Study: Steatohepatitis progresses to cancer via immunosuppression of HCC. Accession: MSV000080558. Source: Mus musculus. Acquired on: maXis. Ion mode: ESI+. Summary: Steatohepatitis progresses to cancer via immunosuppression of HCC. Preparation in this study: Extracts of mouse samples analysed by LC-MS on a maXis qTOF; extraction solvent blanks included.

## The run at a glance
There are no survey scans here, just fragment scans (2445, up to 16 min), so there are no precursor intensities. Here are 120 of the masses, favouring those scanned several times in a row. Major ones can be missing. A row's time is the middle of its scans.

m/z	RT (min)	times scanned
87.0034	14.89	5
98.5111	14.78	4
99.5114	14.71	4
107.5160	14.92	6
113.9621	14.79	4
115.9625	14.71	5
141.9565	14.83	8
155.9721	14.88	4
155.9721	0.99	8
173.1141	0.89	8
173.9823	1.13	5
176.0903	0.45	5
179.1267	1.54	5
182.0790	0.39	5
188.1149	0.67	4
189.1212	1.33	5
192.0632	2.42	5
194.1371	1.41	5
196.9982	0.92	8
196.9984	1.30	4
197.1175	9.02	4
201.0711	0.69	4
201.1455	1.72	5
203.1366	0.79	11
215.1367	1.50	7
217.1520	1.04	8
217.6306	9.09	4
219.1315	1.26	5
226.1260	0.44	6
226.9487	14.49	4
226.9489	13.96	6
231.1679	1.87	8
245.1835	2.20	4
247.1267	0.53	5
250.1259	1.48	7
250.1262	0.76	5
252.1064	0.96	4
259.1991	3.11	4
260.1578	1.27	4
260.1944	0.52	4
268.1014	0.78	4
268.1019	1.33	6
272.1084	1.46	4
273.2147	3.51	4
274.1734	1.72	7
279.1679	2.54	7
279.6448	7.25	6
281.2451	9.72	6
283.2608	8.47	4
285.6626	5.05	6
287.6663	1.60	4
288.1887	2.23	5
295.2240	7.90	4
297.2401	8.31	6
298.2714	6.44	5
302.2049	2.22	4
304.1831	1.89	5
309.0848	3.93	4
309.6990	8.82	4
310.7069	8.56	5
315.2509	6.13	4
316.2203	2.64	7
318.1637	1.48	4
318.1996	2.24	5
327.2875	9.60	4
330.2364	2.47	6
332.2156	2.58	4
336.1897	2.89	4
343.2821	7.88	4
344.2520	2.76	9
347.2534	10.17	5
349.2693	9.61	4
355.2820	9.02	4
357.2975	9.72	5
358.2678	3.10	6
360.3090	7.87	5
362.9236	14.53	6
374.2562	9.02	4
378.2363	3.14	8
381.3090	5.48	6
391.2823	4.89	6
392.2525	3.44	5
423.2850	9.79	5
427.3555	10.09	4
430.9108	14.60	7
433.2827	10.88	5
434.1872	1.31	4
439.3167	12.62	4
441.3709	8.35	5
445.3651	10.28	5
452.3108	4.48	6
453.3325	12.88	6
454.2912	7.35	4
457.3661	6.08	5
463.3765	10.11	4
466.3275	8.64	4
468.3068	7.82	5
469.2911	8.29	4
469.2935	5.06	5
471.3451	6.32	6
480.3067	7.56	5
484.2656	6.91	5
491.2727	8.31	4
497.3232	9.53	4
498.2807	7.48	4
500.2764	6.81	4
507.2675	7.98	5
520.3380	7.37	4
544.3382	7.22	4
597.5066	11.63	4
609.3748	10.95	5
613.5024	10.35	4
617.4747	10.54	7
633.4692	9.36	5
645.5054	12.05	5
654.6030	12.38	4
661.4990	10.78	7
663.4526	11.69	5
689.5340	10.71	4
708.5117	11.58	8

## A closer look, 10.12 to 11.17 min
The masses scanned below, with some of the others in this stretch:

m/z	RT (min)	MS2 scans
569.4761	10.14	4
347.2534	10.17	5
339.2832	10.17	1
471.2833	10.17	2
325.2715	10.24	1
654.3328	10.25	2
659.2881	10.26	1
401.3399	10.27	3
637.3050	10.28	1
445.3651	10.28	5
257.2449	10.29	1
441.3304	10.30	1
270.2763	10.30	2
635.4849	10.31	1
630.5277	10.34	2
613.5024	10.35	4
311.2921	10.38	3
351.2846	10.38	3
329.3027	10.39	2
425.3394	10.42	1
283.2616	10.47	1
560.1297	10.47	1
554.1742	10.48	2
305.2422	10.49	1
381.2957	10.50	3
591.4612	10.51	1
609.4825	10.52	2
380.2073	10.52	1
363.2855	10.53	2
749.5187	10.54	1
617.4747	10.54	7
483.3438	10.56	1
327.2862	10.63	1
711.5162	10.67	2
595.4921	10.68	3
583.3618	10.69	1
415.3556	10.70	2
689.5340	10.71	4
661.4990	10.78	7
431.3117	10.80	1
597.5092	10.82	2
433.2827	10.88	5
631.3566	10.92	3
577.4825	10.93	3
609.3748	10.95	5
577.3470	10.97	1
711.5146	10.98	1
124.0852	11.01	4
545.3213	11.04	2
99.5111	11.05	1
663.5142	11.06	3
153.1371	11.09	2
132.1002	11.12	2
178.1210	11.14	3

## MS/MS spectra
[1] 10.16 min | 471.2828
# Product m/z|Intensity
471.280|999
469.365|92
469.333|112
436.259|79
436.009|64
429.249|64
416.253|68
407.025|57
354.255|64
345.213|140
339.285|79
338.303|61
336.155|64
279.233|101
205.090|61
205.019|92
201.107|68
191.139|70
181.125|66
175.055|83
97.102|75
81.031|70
Tentative composition C23H45NaO6P+. This ion alone may not settle the call.

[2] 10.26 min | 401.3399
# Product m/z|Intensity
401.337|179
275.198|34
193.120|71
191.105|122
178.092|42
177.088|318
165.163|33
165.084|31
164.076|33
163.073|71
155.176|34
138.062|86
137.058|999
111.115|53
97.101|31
The ion is C27H45O2+. Estimated probability 0.99. Class: Prenol lipids.
Peaks: 111.115 = C8H15+; 137.058 = C8H9O2+; 163.073 = C10H11O2+; 177.088 = C11H13O2+; 191.105 = C12H15O2+; 193.120 = C12H17O2+; 401.337 = precursor

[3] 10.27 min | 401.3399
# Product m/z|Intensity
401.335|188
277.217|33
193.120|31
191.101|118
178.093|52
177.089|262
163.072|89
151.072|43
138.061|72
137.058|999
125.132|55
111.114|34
The ion is C27H45O2+. Estimated probability 0.99. Class: Prenol lipids.
Peaks: 125.132 = C9H17+; 137.058 = C8H9O2+; 163.072 = C10H11O2+; 177.089 = C11H13O2+; 401.335 = precursor

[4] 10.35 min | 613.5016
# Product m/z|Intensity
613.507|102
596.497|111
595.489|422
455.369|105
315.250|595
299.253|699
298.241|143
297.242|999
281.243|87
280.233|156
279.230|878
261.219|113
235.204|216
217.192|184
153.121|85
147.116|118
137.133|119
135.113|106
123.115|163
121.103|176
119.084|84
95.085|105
The ion is C36H69O7+. Estimated probability 0.93.
Peaks: 95.085 = C7H11+; 119.084 = C9H11+; 123.115 = C9H15+; 147.116 = C11H15+; 217.192 = C16H25+; 235.204 = C16H27O+; 261.219 = C18H29O+; 279.230 = C18H31O2+; 281.243 = C18H33O2+; 297.242 = C18H33O3+; 299.253 = C18H35O3+; 315.250 = C18H35O4+; 455.369 = C27H51O5+; 595.489 = C36H67O6+ loss of H2O

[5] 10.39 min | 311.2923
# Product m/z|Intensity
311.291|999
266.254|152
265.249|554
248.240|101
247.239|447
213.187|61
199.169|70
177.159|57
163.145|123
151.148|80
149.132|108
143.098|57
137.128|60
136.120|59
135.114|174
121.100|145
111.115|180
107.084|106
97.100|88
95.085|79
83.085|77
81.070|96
Ion C20H39O2+, likely [M+H]+ of C20H38O2; structure open. Estimated probability 0.93. Class: Fatty Acyls.
Peaks: 81.070 = C6H9+; 83.085 = C6H11+; 95.085 = C7H11+; 97.100 = C7H13+; 107.084 = C8H11+; 111.115 = C8H15+; 121.100 = C9H13+; 135.114 = C10H15+; 149.132 = C11H17+; 151.148 = C11H19+; 199.169 = C12H23O2+; 247.239 = C18H31+; 265.249 = C18H33O+ loss of C2H6O; 311.291 = precursor

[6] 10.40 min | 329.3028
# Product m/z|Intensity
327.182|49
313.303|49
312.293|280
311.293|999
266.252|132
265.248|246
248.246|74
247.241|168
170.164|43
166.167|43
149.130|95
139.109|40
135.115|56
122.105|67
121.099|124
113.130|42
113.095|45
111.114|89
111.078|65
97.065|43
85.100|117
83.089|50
Ion C20H41O3+, likely [M+H]+ of C20H40O3; structure open. Estimated probability 0.95. Class: Fatty Acyls.
Structure candidates for C20H40O3 [M+H]+, most likely first: ethyl 12-hydroxyoctadecanoate, CCCCCCC(O)CCCCCCCCCCC(=O)OCC: 0.09; ethyl 10-hydroxyoctadecanoate, CCCCCCCCC(O)CCCCCCCCC(=O)OCC: 0.07; ethyl 9-hydroxyoctadecanoate, CCCCCCCCCC(O)CCCCCCCC(=O)OCC: 0.06; other: 0.78
Peaks: 85.100 = C6H13+; 97.065 = C6H9O+; 113.095 = C7H13O+; 121.099 = C9H13+; 135.115 = C10H15+; 149.130 = C11H17+; 247.241 = C18H31+; 265.248 = C18H33O+; 311.293 = C20H39O2+ loss of H2O

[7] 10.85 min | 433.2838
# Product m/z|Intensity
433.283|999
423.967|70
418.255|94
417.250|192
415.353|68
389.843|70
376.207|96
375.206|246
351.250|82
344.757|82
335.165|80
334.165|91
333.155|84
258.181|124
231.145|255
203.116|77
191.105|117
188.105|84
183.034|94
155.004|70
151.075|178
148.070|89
The ion is C28H37N2O2+. A better scan would help confirm this.

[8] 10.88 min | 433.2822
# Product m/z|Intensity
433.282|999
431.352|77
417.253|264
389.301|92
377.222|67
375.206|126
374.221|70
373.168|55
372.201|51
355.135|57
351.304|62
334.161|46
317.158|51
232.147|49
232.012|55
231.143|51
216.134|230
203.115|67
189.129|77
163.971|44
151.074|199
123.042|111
The ion is C28H37N2O2+. A better scan would help confirm this.

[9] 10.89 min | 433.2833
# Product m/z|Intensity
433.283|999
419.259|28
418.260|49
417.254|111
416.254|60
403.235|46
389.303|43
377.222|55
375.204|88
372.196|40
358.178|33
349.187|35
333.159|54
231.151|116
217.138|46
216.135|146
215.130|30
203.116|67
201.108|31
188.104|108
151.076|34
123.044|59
[M+H]+ of C28H36N2O2; best candidate, uncertain: CCOc1ccc2c(c1)C(C)=CC(C)(C)N2c1cc(OCC)cc2c1NC(C)(C)C=C2C.

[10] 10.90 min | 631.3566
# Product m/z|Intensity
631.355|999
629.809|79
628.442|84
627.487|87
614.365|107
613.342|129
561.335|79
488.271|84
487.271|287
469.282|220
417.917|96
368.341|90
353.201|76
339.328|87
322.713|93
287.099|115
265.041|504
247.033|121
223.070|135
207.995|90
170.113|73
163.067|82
Tentative composition C30H57NaO10P+. This ion alone may not settle the call.

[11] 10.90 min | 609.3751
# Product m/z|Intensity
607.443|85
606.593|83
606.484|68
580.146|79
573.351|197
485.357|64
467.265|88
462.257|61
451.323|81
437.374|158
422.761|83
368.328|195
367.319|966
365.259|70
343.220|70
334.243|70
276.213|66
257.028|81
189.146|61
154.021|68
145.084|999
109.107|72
Tentative composition C30H58O10P+.
Peaks: 145.084 = C7H13O3+; 189.146 = C10H21O3+; 343.220 = C15H36O6P+; 367.319 = C23H43O3+; 437.374 = C24H54O4P+; 485.357 = C24H54O7P+; 573.351 = C30H54O8P+ loss of 2 H2O

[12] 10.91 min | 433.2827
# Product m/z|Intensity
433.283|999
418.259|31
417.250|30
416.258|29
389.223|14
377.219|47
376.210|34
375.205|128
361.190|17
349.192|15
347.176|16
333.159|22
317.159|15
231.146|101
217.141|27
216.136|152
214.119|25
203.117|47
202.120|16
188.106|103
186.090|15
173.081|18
Likely CCOc1ccc2c(c1)C(C)=CC(C)(C)N2c1cc(OCC)cc2c1NC(C)(C)C=C2C (C28H36N2O2, [M+H]+). Estimated probability 0.71. Class: Quinolines and derivatives.
Structure candidates for C28H36N2O2 [M+H]+, most likely first: CCOc1ccc2c(c1)C(C)=CC(C)(C)N2c1cc(OCC)cc2c1NC(C)(C)C=C2C: 0.71; other: 0.29
Peaks: 186.090 = C12H12NO+; 188.106 = C12H14NO+; 202.120 = C13H16NO+; 203.117 = C12H15N2O+; 216.136 = C14H18NO+; 231.146 = C14H19N2O+; 333.159 = C21H21N2O2+; 361.190 = C23H25N2O2+ loss of C5H12; 375.205 = C24H27N2O2+ loss of C4H10; 377.219 = C24H29N2O2+ loss of C4H8; 416.258 = C28H34NO2+ loss of NH3; 417.250 = C27H33N2O2+ loss of CH4; 433.283 = precursor

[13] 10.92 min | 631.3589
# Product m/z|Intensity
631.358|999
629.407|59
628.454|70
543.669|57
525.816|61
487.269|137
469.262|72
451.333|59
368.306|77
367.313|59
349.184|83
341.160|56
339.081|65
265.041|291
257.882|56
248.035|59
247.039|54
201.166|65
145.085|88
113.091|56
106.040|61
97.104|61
Tentative composition C30H57NaO10P+. This ion alone may not settle the call.

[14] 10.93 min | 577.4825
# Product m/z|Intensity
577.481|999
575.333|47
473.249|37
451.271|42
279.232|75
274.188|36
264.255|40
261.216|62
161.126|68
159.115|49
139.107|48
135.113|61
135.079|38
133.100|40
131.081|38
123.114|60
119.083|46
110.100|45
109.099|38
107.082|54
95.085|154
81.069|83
Tentative composition C36H65O5+.

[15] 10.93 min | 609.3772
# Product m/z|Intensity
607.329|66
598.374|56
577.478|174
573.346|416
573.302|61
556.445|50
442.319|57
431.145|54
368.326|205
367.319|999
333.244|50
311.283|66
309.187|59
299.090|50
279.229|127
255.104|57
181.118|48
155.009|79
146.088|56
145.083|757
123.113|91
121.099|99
Tentative composition C30H58O10P+.
Peaks: 121.099 = C9H13+; 155.009 = C3H8O5P+; 279.229 = C18H31O2+; 309.187 = C14H29O7+; 367.319 = C23H43O3+; 573.346 = C30H54O8P+ loss of 2 H2O

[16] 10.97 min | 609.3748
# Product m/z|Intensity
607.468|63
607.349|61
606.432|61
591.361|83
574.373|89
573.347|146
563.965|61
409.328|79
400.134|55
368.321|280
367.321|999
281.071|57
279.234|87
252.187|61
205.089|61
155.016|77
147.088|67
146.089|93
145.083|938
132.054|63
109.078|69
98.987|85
Tentative composition C30H58O10P+. A better scan would help confirm this.

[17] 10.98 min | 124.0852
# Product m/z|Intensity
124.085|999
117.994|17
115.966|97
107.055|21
Likely inorganic or metal-containing ion. A better scan would help confirm this. Estimated probability 0.74.

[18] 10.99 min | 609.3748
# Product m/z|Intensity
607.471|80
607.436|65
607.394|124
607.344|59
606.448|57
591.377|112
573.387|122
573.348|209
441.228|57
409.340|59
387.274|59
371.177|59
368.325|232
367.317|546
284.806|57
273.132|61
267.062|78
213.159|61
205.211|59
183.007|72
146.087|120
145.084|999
Tentative composition C30H58O10P+.
Peaks: 145.084 = C7H13O3+; 273.132 = C13H21O6+; 367.317 = C23H43O3+; 371.177 = C15H32O8P+; 573.348 = C30H54O8P+ loss of 2 H2O

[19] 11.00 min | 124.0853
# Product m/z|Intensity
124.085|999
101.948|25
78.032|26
Ion C6H10N3+, likely [M+H]+ of C6H9N3; structure open. Estimated probability 0.75.
Peaks: 78.032 = C5H4N+ loss of CH6N2; 124.085 = precursor

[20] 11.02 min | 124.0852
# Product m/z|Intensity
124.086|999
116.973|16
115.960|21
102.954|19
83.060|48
Tentative composition C6H10N3+. A better scan would help confirm this.

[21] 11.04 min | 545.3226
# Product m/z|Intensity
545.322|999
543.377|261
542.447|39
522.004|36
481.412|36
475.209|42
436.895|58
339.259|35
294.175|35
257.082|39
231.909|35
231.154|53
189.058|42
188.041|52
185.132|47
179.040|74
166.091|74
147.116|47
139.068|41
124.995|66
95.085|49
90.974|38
Small ions: 147.116 C11H15+, 95.085 C7H11+. No formula scored well. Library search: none.

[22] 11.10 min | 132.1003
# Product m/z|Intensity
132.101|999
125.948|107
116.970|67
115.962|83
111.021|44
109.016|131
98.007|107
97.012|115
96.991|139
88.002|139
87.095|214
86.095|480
Tentative composition C6H14NO2+.

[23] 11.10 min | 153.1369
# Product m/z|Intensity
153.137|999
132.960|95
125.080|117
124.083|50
Tentative composition C9H17N2+. A better scan would help confirm this.

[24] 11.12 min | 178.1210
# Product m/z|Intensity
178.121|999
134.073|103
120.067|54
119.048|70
Tentative composition C11H16NO+. A better scan would help confirm this.

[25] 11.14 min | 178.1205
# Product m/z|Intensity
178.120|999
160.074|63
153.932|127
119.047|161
Tentative composition C11H16NO+. A better scan would help confirm this.

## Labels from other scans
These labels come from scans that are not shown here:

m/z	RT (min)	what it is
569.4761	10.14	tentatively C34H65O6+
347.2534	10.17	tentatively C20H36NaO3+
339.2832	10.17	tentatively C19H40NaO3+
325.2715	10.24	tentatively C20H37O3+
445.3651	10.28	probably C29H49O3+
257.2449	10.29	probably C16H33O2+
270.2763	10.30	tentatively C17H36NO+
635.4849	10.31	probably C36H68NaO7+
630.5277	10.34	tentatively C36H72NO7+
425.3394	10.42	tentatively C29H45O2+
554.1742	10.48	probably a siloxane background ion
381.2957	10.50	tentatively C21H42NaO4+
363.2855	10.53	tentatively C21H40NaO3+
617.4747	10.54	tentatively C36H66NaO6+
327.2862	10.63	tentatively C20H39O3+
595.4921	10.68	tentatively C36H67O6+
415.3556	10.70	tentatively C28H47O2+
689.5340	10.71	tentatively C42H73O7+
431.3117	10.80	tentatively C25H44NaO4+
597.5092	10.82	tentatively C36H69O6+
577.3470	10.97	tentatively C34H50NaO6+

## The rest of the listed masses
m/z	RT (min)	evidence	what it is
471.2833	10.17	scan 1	tentatively C23H45NaO6P+
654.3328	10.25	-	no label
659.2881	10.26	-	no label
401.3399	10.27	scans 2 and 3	C27H45O2+
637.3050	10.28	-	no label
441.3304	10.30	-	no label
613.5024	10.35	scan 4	C36H69O7+
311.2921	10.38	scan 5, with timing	probably [M+H-H2O]+ of the molecule that gives 329.3027 (C20H40O3)
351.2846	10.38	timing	probably [M+Na]+ of the molecule that gives 329.3027 (C20H40O3)
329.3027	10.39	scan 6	probably C20H40O3 [M+H]+
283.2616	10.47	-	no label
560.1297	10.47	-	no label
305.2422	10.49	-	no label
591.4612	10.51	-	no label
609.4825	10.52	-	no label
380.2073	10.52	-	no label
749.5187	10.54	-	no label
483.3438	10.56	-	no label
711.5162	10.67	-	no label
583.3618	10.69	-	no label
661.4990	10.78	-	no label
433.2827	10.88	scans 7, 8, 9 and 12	likely CCOc1ccc2c(c1)C(C)=CC(C)(C)N2c1cc(OCC)cc2c1NC(C)(C)C=C2C, C28H36N2O2 [M+H]+, usually a lab contaminant
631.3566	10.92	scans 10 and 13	tentatively C30H57NaO10P+
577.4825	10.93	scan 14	tentatively C36H65O5+
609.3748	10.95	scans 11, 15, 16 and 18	tentatively C30H58O10P+
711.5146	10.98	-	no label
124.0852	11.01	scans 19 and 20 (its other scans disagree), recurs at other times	probably C6H9N3 [M+H]+ (perhaps background, or a peak's tail)
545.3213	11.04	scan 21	no label
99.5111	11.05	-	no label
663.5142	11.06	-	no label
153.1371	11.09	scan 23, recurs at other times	tentatively C9H17N2+ (perhaps background, or a peak's tail)
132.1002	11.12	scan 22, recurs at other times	tentatively C6H14NO2+ (perhaps background, or a peak's tail)
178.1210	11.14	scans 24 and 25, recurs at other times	tentatively C11H16NO+ (perhaps background, or a peak's tail)

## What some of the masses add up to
- At 10.39 min, 3 masses probably come from one molecule, C20H40O3: 329.3027 [M+H]+, 351.2846 [M+Na]+ and 311.2921 [M+H-H2O]+.